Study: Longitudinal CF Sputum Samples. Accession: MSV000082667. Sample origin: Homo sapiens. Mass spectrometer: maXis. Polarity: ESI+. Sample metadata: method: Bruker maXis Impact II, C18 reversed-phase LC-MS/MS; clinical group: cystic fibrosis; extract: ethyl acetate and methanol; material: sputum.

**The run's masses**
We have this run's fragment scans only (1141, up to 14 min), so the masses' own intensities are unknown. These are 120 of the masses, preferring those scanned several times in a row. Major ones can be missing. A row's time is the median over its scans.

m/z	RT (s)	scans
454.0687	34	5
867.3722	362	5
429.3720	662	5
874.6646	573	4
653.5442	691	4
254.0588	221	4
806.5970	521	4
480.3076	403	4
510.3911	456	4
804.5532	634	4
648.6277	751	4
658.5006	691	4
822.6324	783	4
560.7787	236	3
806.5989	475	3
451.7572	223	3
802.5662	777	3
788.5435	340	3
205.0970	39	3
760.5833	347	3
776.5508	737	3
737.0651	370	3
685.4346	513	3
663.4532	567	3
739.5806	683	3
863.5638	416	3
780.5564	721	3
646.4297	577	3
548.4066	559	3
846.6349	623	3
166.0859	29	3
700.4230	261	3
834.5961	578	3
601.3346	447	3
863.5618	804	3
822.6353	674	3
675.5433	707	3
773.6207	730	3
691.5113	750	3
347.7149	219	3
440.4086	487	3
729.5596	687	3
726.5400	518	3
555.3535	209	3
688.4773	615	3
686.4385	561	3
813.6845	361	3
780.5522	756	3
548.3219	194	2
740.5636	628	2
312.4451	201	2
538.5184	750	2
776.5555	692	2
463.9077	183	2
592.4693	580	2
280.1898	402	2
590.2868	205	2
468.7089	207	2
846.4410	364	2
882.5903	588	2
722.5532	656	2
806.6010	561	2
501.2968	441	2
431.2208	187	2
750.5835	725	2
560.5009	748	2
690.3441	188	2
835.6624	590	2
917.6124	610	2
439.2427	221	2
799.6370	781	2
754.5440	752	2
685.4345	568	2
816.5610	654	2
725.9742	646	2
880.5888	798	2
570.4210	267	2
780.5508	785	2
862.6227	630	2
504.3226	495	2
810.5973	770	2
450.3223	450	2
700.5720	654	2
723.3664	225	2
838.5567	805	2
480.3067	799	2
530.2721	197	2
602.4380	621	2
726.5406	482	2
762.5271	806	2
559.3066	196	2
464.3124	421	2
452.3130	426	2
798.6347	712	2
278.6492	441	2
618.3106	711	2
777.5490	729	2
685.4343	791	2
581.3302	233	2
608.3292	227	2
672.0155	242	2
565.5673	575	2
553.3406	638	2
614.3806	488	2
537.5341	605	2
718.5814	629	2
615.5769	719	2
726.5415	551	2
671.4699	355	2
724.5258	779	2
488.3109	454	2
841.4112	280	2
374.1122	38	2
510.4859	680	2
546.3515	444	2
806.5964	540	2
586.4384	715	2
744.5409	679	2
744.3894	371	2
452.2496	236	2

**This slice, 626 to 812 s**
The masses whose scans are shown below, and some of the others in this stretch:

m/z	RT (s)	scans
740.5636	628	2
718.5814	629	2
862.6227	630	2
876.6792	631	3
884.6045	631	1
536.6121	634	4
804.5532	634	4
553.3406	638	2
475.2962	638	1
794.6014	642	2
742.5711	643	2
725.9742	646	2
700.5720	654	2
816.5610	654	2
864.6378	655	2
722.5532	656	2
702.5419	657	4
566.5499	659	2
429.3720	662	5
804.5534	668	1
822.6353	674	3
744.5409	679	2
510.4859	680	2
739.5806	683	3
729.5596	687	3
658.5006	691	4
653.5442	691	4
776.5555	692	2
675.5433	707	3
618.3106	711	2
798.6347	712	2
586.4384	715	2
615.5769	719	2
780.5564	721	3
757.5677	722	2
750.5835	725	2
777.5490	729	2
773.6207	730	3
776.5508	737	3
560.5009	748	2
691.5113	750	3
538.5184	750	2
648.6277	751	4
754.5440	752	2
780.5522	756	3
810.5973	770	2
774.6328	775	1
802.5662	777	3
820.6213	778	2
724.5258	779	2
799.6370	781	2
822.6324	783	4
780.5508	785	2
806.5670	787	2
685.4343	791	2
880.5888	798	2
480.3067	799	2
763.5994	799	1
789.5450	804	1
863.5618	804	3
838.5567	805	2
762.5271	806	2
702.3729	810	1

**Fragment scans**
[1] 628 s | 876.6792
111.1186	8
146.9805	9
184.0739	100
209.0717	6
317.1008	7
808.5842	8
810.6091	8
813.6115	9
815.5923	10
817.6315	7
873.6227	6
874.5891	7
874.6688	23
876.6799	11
Ion formula probably C52H95NO7P+. This scan alone may not settle the call.

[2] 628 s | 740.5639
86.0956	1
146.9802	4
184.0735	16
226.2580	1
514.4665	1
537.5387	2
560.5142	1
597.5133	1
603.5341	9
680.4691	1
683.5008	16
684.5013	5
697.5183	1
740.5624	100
Fragments with one fitting formula: 86.0956 C5H12N+.

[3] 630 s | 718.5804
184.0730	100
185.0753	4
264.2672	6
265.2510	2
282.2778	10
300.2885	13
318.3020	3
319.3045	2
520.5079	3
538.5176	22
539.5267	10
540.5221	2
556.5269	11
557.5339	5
Neutral losses: C6H10O5 to 556.5269, C6H12O6 to 538.5176.

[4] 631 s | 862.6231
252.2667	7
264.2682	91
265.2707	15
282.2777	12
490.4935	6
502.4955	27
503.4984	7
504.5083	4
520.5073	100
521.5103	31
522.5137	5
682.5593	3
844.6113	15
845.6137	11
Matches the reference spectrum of Hex2Cer 18:1;O2/16:0: C46H87NO13, ion [M+H]+. (dihexosylceramide).
Assigned peaks:
264.2682 C18H34N+
282.2777 C18H36NO+
502.4955 C34H64NO+
520.5073 C34H66NO2+
682.5593 C40H76NO7+

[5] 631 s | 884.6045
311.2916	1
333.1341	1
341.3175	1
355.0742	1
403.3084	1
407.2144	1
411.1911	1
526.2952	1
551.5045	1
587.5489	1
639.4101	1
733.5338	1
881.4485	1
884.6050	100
Elutes with scan 4, and together they fit one molecule, C46H87NO13, as [M+H]+ there and [M+Na]+ here. So this ion is probably C46H87NNaO13+.
Assigned peaks:
403.3084 C25H41NO3+•
526.2952 C25H45NNaO9+
551.5045 C35H67O4+
884.6050 precursor

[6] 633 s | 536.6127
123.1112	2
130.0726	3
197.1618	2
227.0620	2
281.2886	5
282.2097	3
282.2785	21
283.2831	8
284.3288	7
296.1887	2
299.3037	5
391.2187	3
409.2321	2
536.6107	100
Ion formula probably C37H78N+.

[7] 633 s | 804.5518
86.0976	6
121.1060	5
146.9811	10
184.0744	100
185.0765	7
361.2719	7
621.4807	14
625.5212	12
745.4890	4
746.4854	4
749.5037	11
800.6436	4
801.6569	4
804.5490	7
Lipid PC 38:7 (C46H78NO8P, [M+H]+); chains and positions are not fixed.
Assigned peaks:
361.2719 C23H37O3+
625.5212 C44H67NO+•
804.5490 precursor

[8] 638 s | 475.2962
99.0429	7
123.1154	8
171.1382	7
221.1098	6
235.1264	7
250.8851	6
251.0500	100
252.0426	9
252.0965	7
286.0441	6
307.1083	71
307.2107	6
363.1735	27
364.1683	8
Composition C28H44O4P+; not identified further. This scan alone may not settle the call.

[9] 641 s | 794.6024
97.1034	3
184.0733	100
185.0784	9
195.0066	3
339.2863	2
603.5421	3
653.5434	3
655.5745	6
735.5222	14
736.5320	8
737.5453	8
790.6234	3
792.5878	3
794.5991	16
A weak lead: PC O-38:5, C46H84NO7P, [M+H]+. This scan alone may not settle the call.
Assigned peaks:
655.5745 C40H80O4P+
737.5453 C43H78O7P+ (C3H7N lost)
794.5991 precursor

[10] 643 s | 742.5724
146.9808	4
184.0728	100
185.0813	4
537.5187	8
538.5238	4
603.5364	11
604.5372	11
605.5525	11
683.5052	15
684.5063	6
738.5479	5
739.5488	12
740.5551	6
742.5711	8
Likely the lipid PC O-34:3 (C42H80NO7P, [M+H]+).
Assigned peaks:
185.0813 C9H13O4+
742.5711 precursor

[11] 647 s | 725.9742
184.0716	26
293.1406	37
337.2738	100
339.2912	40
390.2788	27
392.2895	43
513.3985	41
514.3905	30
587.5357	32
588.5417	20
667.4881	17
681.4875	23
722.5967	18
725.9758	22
Unknown.

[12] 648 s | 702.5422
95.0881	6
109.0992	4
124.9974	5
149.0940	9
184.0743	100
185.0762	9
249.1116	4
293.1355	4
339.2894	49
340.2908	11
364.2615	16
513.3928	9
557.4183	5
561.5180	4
Composition C39H77NO7P+; not identified further. Likely class: Glycerophospholipids. This scan alone may not settle the call.
Assigned peaks:
339.2894 C21H39O3+

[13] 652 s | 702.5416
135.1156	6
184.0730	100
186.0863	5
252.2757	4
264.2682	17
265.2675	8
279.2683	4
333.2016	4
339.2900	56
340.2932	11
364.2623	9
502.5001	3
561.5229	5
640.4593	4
Ion formula probably C39H77NO7P+.
Assigned peaks:
135.1156 C10H15+
264.2682 C18H34N+
279.2683 C19H35O+
339.2900 C21H39O3+
364.2623 C25H34NO+
561.5229 C37H69O3+

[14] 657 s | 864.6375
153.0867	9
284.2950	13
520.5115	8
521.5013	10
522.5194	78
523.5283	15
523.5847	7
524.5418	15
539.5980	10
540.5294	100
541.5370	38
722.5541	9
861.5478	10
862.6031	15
Ion formula probably C46H90NO13+.

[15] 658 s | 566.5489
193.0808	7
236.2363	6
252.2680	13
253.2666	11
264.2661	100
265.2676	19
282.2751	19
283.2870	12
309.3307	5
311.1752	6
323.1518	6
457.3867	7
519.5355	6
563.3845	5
Composition C36H72NO3+; not identified further. This scan alone may not settle the call.

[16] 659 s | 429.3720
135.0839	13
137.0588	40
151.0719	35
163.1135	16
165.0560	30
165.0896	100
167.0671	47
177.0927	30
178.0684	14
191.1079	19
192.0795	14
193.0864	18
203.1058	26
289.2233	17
Ion formula probably C29H49O2+. Much of the strong signal is not assigned to this ion.

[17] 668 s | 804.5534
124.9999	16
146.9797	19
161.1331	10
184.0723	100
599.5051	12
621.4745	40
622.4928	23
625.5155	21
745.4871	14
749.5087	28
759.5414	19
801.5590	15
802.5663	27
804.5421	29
Lipid PC 38:7 (C46H78NO8P, [M+H]+); chains and positions are not fixed.
Assigned peaks:
124.9999 C2H6O4P+
161.1331 C12H17+
599.5051 C42H65NO+•
621.4745 C40H63NO4+•
622.4928 C37H69NO4P+
749.5087 C43H74O8P+ (C3H5N lost)

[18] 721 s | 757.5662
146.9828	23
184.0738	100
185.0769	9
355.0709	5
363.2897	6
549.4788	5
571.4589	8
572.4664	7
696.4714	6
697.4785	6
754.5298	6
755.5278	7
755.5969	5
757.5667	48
A weak lead: SM 40:7;O2, C45H79N2O6P, [M+H-H2O]+. This scan alone may not settle the call.
Assigned peaks:
571.4589 C32H64N2O4P+
757.5667 precursor

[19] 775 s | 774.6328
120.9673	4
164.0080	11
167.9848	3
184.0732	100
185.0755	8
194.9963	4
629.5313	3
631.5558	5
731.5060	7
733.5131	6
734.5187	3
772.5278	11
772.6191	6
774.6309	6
[M+H]+ of PC O-36:1, C44H88NO7P (rule-based lipid annotation). Sum composition; the individual chains are not resolved.

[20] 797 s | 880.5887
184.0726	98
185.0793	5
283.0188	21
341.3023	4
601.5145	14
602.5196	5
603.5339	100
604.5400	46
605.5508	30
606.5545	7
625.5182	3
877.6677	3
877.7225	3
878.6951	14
Composition C45H87NO13P+; not identified further. Likely class: Glycerophospholipids.
Assigned peaks:
603.5339 C39H71O4+
605.5508 C39H73O4+

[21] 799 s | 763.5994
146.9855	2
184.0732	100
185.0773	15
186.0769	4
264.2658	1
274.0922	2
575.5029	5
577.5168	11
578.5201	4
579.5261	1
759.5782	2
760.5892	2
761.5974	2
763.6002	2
Likely the lipid PC 34:0 (C42H84NO8P, [M+H]+). What was isolated is the M+1 isotope of that ion.

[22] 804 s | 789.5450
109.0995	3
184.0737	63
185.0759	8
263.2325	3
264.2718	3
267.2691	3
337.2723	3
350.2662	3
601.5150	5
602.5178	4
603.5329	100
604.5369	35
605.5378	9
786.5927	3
A weak lead: PS 36:2, C42H78NO10P, [M+H]+. What was isolated is the M+1 isotope of that ion.

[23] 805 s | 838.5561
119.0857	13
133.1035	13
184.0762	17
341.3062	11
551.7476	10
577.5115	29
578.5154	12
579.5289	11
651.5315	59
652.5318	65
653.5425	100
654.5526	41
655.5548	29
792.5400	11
Likely the lipid PS 40:5 (C46H80NO10P, [M+H]+).
Assigned peaks:
119.0857 C9H11+
341.3062 C24H39N+•

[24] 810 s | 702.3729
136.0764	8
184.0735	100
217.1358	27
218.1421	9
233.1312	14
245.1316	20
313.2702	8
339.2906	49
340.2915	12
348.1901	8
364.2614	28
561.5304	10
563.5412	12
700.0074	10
Unknown.

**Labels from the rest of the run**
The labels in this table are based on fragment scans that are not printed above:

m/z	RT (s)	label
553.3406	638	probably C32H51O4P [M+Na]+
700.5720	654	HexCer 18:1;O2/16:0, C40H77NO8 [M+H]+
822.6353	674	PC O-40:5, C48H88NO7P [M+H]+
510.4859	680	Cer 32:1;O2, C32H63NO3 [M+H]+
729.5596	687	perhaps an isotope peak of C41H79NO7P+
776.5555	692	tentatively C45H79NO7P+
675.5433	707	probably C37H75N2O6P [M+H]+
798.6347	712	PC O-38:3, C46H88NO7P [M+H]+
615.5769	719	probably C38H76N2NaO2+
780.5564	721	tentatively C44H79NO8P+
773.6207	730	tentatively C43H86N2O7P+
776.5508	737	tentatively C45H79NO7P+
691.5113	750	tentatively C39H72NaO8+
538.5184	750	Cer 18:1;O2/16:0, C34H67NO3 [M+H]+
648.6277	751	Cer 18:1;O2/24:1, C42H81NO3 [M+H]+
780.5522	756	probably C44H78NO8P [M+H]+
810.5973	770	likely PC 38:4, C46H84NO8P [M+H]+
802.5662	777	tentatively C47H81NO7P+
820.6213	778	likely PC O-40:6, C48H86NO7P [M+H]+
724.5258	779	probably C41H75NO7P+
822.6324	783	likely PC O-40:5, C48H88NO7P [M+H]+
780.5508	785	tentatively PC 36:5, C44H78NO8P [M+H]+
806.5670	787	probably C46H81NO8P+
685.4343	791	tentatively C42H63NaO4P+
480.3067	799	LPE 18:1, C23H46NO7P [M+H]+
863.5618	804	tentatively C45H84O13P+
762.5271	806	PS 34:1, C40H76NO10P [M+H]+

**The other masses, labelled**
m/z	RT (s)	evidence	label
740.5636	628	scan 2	unlabelled
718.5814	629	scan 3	unlabelled
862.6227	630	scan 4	putatively Hex2Cer 18:1;O2/16:0, C46H87NO13 [M+H]+
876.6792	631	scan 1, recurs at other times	tentatively C52H95NO7P+ (perhaps background, or a peak's tail)
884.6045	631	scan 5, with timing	probably [M+Na]+ of the molecule that gives 862.6227 (putatively Hex2Cer 18:1;O2/16:0)
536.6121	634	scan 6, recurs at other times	tentatively C37H78N+ (perhaps background, or a peak's tail)
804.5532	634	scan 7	PC 38:7, C46H78NO8P [M+H]+
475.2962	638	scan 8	probably C28H44O4P+
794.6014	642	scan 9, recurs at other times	tentatively PC O-38:5, C46H84NO7P [M+H]+ (perhaps background, or a peak's tail)
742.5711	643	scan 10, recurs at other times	likely PC O-34:3, C42H80NO7P [M+H]+ (perhaps background, or a peak's tail)
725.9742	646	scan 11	unlabelled
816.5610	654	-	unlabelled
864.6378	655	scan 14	tentatively C46H90NO13+
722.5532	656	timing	probably [M+Na]+ of the molecule that gives 700.5720 (HexCer 18:1;O2/16:0)
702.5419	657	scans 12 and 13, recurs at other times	probably C39H77NO7P+ (perhaps background, or a peak's tail)
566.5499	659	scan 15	probably C36H72NO3+
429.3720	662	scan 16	tentatively C29H49O2+ (the spectrum may be mixed)
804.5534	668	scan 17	PC 38:7, C46H78NO8P [M+H]+
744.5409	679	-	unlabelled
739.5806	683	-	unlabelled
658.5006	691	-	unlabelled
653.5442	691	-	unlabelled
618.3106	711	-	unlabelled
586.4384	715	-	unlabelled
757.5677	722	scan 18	tentatively SM 40:7;O2, C45H79N2O6P [M+H-H2O]+
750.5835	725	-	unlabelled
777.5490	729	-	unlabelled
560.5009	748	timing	probably [M+Na]+ of the molecule that gives 538.5184 (Cer 18:1;O2/16:0)
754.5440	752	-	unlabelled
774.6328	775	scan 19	PC O-36:1, C44H88NO7P [M+H]+
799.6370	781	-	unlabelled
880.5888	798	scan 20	C45H87NO13P+
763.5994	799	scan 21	perhaps an isotope peak of C42H85NO8P+
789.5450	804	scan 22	perhaps an isotope peak of C42H79NO10P+
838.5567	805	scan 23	likely PS 40:5, C46H80NO10P [M+H]+
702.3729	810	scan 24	unlabelled

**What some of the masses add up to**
- At 630 s, 2 masses probably come from one molecule, putatively Hex2Cer 18:1;O2/16:0 (C46H87NO13): 862.6227 [M+H]+ and 884.6045 [M+Na]+.
- At 654 s, 2 masses probably come from one molecule, HexCer 18:1;O2/16:0 (C40H77NO8): 700.5720 [M+H]+ and 722.5532 [M+Na]+.
- At 750 s, 2 masses probably come from one molecule, Cer 18:1;O2/16:0 (C34H67NO3): 538.5184 [M+H]+ and 560.5009 [M+Na]+.